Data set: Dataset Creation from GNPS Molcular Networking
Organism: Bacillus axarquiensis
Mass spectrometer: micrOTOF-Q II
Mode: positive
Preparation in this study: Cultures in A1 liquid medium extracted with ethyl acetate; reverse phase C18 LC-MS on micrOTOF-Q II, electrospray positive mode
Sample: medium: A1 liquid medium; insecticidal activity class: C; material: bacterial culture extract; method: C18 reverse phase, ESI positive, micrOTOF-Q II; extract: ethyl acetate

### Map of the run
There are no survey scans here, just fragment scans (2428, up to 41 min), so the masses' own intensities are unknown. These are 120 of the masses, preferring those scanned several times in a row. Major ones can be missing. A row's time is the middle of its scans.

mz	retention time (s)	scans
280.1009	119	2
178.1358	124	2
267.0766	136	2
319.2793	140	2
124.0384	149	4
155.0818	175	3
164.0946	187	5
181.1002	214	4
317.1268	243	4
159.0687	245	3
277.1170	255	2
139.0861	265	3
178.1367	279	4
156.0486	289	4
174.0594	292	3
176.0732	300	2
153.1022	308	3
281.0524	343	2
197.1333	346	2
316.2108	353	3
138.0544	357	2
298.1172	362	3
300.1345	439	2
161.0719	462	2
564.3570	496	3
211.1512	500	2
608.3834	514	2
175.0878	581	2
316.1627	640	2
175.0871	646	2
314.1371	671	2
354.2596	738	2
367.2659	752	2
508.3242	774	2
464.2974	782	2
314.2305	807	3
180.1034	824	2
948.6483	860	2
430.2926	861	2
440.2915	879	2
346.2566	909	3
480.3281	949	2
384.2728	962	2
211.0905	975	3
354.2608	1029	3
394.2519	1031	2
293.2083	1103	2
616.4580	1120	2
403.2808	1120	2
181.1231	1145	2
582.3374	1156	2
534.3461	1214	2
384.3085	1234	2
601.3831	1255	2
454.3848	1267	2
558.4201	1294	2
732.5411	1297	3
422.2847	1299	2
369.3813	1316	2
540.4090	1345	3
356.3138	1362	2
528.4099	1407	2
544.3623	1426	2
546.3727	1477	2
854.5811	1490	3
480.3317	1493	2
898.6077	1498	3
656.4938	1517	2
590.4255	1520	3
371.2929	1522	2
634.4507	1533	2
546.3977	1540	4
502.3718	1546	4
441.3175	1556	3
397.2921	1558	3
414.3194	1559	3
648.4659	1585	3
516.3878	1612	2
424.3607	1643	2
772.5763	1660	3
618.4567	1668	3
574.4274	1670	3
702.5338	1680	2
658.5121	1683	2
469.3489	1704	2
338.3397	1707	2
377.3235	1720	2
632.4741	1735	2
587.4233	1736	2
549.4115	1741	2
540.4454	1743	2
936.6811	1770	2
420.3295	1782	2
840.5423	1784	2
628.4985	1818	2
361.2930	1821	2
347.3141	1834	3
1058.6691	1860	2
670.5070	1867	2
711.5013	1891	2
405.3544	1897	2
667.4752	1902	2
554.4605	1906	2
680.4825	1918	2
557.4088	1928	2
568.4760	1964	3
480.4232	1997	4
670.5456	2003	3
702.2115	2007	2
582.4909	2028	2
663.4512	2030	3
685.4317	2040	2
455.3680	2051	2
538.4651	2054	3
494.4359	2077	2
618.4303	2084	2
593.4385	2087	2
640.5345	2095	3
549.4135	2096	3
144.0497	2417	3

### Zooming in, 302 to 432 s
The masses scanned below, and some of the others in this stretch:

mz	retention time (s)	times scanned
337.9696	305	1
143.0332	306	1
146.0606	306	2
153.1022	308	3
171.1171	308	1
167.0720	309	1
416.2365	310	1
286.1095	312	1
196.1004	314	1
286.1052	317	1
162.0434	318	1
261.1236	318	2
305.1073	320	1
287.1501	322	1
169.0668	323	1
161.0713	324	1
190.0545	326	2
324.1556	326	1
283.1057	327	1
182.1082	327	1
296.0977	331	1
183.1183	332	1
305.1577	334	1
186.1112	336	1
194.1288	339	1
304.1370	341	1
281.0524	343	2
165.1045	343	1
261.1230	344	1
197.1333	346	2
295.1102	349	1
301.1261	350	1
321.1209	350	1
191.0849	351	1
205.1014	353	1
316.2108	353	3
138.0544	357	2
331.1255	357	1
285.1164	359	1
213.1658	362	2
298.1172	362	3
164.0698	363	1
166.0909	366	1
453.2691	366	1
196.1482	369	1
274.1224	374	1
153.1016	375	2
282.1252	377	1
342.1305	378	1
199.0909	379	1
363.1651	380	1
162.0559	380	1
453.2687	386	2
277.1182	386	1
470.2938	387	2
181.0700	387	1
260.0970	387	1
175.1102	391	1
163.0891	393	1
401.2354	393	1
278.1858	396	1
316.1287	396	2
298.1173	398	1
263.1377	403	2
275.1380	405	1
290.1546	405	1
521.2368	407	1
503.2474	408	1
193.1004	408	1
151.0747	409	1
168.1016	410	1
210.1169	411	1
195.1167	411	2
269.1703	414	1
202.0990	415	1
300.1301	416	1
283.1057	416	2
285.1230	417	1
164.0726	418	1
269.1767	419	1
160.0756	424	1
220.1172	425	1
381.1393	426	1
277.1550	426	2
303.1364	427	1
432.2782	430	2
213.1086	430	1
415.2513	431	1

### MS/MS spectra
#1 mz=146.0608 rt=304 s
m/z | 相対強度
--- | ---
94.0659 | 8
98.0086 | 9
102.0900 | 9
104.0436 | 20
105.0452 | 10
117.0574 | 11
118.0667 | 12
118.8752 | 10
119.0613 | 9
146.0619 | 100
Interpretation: Losses from the precursor: CO to 118.0667.

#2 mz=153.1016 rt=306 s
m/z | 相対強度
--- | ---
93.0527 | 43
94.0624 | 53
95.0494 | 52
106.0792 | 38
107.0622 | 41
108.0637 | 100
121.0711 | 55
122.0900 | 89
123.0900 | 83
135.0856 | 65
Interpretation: Tentative composition C8H13N2O+. Some main peaks are unassigned, so the spectrum may be mixed.

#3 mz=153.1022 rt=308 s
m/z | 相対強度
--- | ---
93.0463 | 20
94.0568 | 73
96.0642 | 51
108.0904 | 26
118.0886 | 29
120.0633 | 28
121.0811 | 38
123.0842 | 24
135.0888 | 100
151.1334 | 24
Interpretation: Tentative composition C8H13N2O+. A better scan would help confirm this. Some main peaks are unassigned, so the spectrum may be mixed.

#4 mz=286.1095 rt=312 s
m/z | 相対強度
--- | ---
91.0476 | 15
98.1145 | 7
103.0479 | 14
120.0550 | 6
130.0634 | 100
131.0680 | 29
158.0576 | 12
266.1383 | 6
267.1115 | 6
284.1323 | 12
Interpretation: Small ions: 103.0479 C3H7N2O2+.

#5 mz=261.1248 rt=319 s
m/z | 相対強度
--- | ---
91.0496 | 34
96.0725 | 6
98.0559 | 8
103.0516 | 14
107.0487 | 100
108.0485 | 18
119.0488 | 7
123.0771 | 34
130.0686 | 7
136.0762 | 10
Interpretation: [M+H]+ of C14H16N2O3: cyclo(tyrosyl-prolyl), O=C1NC(Cc2ccc(O)cc2)C(=O)N2CCCC12, or an isomer much like it. (p = 0.93). Class: Carboxylic acids and derivatives.
Fragment ions:
- 136.0762: C8H10NO+
- 123.0771: C3H11N2O3+
- 119.0488: C8H7O+
- 107.0487: C7H7O+
- 91.0496: C2H7N2O2+

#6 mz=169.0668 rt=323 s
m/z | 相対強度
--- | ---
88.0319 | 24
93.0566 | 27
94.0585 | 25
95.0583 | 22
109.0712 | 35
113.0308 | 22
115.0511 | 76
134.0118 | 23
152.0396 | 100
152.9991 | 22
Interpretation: Losses from the precursor: NH3 to 152.0396.

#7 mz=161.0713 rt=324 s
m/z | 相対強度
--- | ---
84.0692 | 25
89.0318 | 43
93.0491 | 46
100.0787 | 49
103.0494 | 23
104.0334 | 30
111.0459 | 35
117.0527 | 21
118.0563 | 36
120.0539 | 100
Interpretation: No annotation.

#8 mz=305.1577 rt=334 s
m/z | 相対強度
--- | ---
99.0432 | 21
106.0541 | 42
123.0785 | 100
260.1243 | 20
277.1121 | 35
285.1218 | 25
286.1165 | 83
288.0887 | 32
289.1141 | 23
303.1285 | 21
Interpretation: Unknown.

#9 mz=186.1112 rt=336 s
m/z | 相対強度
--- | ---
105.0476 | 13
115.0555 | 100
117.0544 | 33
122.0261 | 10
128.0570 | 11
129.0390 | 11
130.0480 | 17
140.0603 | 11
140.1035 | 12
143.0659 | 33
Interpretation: Tentative composition C9H16NO3+. (p = 0.60).
Fragment ions:
- 130.0480: C5H8NO3+
- 117.0544: C5H9O3+
- 115.0555: C9H7+

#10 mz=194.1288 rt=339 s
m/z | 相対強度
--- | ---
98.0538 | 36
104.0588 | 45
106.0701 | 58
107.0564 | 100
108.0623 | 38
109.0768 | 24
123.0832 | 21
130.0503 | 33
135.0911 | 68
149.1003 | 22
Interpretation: Small ions: 109.0768 C6H9N2+.

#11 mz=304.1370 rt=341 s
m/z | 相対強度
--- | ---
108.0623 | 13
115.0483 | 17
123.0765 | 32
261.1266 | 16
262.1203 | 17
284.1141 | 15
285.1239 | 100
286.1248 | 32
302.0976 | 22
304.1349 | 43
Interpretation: Small ions: 115.0483 C4H7N2O2+.

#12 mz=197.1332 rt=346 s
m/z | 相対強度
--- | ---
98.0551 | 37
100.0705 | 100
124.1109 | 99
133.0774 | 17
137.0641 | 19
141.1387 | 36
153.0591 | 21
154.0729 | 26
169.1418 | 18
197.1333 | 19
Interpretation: No annotation.

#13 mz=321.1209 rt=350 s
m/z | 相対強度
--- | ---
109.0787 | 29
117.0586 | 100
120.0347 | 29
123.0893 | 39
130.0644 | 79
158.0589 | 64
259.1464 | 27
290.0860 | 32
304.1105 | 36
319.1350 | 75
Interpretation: No confident match or formula.

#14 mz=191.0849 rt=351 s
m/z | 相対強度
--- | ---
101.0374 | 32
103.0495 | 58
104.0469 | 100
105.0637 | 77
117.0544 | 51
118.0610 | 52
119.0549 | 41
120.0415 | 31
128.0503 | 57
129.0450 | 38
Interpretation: No annotation.

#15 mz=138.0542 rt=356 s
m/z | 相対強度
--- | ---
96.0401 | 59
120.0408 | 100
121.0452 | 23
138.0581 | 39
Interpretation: Tentative composition C7H8NO2+.

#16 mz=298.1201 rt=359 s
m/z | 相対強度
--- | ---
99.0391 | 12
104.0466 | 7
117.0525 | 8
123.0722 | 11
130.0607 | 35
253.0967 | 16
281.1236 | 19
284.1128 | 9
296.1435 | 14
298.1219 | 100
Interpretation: Losses from the precursor: CH3NO to 253.0967. Small ions: 117.0525 C5H9O3+.

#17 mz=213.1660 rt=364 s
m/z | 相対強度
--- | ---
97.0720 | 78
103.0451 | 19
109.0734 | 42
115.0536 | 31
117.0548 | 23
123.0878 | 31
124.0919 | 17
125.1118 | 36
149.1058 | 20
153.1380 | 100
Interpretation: No annotation.

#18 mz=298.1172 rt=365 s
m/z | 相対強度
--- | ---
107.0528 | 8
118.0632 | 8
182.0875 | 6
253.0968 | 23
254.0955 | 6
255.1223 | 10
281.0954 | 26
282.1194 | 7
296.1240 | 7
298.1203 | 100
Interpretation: Tentative composition C16H16N3O3+. A better scan would help confirm this.

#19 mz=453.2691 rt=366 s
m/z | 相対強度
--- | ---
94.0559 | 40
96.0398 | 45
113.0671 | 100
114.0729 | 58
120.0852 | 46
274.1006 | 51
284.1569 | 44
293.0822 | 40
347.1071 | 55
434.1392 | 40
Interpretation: Not annotated.

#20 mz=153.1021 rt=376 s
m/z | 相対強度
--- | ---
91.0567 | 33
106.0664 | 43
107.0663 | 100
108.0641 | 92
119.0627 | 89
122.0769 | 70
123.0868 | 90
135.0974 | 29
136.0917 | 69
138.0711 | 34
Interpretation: Tentative composition C8H13N2O+. A better scan would help confirm this. Some main peaks are unassigned, so the spectrum may be mixed.

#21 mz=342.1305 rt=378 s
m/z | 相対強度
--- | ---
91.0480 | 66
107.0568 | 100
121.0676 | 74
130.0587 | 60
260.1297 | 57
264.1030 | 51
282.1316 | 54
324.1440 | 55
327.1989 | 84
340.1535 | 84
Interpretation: No annotation.

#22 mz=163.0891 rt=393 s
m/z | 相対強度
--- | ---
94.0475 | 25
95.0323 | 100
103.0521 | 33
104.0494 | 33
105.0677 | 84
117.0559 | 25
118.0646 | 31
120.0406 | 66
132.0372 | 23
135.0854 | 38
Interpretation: No annotation.

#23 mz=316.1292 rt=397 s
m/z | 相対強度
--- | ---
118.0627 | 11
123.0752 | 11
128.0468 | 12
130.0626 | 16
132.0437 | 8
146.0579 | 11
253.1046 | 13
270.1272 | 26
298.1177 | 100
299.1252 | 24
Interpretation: C16H18N3O4+; most likely C16H17N3O4 as [M+H]+. No structure assigned. (p = 0.92).
Structure candidates for C16H17N3O4 [M+H]+, most likely first:
- Asperochramide D, O=C1NC(CC2(O)C(=O)Nc3ccccc32)C(=O)N2CCCC12 19%
- O=C1C2CCCN2C(=O)C2(O)CC3(O)c4ccccc4NC3N12 (in silico) 3%
- O=C1C2C(O)C3(O)c4ccccc4NC3N2C(=O)C2CCCN12 (in silico) 3%
- none of these 75%
Fragment ions:
- 298.1177: C16H16N3O3+
- 146.0579: C9H8NO+
- 132.0437: C8H6NO+
- 123.0752: C3H11N2O3+

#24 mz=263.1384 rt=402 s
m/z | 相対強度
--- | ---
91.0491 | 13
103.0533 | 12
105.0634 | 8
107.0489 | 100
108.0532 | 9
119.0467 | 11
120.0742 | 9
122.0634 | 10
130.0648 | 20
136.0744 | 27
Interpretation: C14H19N2O3+; most likely C14H18N2O3 as [M+H]+. No structure assigned. (p = 0.92).
Fragment ions:
- 136.0744: C8H10NO+
- 130.0648: C9H8N+
- 107.0489: C7H7O+
- 103.0533: C8H7+
- 91.0491: C2H7N2O2+

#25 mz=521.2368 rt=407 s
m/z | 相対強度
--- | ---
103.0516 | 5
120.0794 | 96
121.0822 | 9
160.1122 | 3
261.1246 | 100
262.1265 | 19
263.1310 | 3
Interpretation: The ion is C28H33N4O6+. (p = 0.98). Class: Carboxylic acids and derivatives.
Fragment ions:
- 120.0794: C8H10N+
- 103.0516: C3H7N2O2+

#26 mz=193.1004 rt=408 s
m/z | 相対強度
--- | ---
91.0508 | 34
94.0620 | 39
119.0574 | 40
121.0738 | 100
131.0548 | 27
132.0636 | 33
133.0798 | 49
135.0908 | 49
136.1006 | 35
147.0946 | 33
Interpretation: Losses from the precursor: CH2O2 to 147.0946, C2H4O2 to 133.0798.

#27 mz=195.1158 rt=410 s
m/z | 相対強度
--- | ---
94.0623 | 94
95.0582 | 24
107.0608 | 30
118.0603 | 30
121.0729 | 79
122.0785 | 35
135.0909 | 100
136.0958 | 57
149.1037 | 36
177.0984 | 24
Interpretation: Not annotated.

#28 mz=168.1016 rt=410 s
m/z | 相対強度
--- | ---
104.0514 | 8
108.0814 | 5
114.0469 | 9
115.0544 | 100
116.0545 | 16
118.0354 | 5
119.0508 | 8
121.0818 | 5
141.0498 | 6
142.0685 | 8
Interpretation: Tentative composition C9H14NO2+. (p = 0.63).
Fragment ions:
- 115.0544: C9H7+
- 108.0814: C7H10N+

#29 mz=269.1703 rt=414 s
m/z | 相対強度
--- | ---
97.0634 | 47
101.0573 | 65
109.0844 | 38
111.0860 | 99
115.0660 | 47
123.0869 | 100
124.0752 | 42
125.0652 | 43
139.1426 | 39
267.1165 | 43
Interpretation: No confident match or formula.

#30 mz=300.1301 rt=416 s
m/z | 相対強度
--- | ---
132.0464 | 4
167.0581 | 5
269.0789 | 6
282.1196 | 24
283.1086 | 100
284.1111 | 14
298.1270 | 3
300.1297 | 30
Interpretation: Losses from the precursor: H2O to 282.1196. Formula candidates: C16H18N3O3+ 0.29.

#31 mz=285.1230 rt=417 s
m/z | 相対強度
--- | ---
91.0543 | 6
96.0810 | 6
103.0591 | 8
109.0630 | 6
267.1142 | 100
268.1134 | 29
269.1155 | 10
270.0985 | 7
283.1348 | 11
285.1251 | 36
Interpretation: Losses from the precursor: H2O to 267.1142. Small ions: 96.0810 C6H10N+, 91.0543 C7H7+.

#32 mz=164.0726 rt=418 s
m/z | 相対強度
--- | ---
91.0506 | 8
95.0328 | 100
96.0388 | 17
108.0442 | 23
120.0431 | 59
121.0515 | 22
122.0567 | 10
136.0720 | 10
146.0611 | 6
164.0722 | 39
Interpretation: C9H10NO2+; most likely C9H9NO2 as [M+H]+. No structure assigned.

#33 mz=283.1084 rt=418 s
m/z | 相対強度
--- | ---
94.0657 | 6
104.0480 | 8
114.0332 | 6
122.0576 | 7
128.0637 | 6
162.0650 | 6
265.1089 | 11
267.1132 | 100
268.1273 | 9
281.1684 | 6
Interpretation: Small ions: 94.0657 C6H8N+. Formula candidates: C13H19N2O3S+ 0.11.

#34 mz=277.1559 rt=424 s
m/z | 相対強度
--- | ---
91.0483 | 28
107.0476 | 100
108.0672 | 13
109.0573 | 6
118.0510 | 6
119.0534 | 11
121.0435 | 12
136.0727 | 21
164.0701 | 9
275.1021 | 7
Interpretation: Tentative composition C15H21N2O3+. (p = 0.57).
Structure candidates for C15H20N2O3 [M+H]+, most likely first:
- Cyclo(Tyr-Leu), CC(C)CC1NC(=O)C(Cc2ccc(O)cc2)NC1=O 21%
- none of these 79%
Fragment ions:
- 164.0701: C9H10NO2+
- 118.0510: C4H8NO3+
- 107.0476: C7H7O+
- 91.0483: C2H7N2O2+

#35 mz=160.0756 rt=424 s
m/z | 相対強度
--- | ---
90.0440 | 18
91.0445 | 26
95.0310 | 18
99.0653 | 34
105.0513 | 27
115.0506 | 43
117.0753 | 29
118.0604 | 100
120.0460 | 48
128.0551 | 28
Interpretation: Tentative composition C10H10NO+. A better scan would help confirm this. Some main peaks are unassigned, so the spectrum may be mixed.

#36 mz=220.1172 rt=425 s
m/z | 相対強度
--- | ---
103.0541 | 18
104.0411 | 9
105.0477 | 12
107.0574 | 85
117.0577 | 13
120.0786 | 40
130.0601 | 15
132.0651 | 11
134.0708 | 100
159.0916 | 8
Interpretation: Formula candidates: C9H18NO5+ 0.60. Top candidate: [M+H]+ of C9H17NO5. If C9H18NO5+: fragment formulas: 132.0651 C5H10NO3+, 120.0786 C8H10N+, 103.0541 C8H7+.

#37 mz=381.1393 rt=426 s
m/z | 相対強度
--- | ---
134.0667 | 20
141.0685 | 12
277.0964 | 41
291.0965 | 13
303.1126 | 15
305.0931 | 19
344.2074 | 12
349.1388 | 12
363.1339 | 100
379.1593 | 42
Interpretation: Unassigned.

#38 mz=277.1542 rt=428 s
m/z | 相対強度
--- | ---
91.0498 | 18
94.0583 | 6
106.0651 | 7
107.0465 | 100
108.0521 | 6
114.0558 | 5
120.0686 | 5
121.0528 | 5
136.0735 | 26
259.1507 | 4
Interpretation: Tentative composition C15H21N2O3+.

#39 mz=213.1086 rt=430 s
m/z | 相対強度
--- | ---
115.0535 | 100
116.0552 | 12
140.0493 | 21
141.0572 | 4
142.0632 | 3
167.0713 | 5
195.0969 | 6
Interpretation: Formula candidates: C11H17O4+ 0.54. Top candidate: [M+H]+ of C11H16O4. If C11H17O4+: fragment formulas: 167.0713 C9H11O3+, 115.0535 C9H7+.

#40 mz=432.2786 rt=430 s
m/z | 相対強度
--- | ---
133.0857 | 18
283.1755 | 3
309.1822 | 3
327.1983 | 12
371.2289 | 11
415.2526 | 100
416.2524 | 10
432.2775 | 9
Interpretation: [M+NH4]+ of C18H38O10; best candidate, uncertain: Nonaethylene glycol, OCCOCCOCCOCCOCCOCCOCCOCCOCCO. (p = 0.54).
Structure candidates for C18H38O10 [M+NH4]+, most likely first:
- Nonaethylene glycol, OCCOCCOCCOCCOCCOCCOCCOCCOCCO 54%
- none of these 46%
Fragment ions:
- 432.2775: C18H42NO10+ (precursor)
- 415.2526: C18H39O10+
- 371.2289: C16H35O9+
- 327.1983: C14H31O8+
- 133.0857: C6H13O3+

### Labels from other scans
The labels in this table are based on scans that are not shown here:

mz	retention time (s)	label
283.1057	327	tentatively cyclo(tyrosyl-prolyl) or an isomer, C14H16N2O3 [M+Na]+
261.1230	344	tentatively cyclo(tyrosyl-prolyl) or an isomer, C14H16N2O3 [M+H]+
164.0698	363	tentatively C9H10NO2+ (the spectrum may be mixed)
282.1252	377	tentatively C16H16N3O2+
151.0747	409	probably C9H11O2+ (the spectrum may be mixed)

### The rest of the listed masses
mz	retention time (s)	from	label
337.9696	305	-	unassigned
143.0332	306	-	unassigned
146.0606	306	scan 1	unassigned
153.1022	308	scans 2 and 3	tentatively C8H13N2O+ (the spectrum may be mixed)
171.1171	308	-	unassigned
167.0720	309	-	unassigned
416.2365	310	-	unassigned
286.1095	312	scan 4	unassigned
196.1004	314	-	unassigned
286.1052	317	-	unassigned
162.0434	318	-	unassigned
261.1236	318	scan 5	cyclo(tyrosyl-prolyl) or an isomer, C14H16N2O3 [M+H]+
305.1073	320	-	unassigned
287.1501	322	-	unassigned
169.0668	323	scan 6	unassigned
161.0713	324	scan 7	unassigned
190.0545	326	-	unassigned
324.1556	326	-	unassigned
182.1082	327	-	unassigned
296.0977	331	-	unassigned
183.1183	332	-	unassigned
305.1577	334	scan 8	unassigned
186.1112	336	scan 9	tentatively C9H16NO3+
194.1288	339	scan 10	unassigned
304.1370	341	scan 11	unassigned
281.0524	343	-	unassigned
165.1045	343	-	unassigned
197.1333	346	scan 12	unassigned
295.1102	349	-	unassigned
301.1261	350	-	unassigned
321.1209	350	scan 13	unassigned
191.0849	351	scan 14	unassigned
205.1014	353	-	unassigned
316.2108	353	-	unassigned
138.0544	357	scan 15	tentatively C7H8NO2+
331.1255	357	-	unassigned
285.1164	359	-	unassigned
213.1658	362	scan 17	unassigned
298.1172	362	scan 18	tentatively C16H16N3O3+
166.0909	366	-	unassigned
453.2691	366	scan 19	unassigned
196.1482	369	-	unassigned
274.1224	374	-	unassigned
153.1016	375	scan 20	tentatively C8H13N2O+ (the spectrum may be mixed)
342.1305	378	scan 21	unassigned
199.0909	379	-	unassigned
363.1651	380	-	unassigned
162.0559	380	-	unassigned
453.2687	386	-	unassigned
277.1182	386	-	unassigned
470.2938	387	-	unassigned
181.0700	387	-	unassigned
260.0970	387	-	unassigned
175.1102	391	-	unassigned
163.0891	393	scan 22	unassigned
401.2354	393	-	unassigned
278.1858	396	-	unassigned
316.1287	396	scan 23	probably C16H17N3O4 [M+H]+
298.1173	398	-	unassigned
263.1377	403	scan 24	probably C14H18N2O3 [M+H]+
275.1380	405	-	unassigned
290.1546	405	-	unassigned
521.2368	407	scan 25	C28H33N4O6+
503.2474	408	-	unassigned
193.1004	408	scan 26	unassigned
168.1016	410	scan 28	tentatively C9H14NO2+
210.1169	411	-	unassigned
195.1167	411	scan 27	unassigned
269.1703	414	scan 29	unassigned
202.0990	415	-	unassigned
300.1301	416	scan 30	unassigned
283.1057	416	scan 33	unassigned
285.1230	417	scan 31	unassigned
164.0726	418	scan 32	probably C9H9NO2 [M+H]+
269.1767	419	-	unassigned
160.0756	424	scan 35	tentatively C10H10NO+ (the spectrum may be mixed)
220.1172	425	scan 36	unassigned
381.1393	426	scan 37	unassigned
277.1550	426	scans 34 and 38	tentatively C15H21N2O3+
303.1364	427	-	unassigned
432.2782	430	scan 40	tentatively Nonaethylene glycol, C18H38O10 [M+NH4]+, usually a lab contaminant
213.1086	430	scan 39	unassigned
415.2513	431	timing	probably [M+H]+ of the molecule that gives 432.2782 (tentatively Nonaethylene glycol), usually a lab contaminant

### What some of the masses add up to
- At 430 s, 2 masses probably come from one molecule, tentatively Nonaethylene glycol (C18H38O10), usually a lab contaminant: 432.2782 [M+NH4]+ and 415.2513 [M+H]+.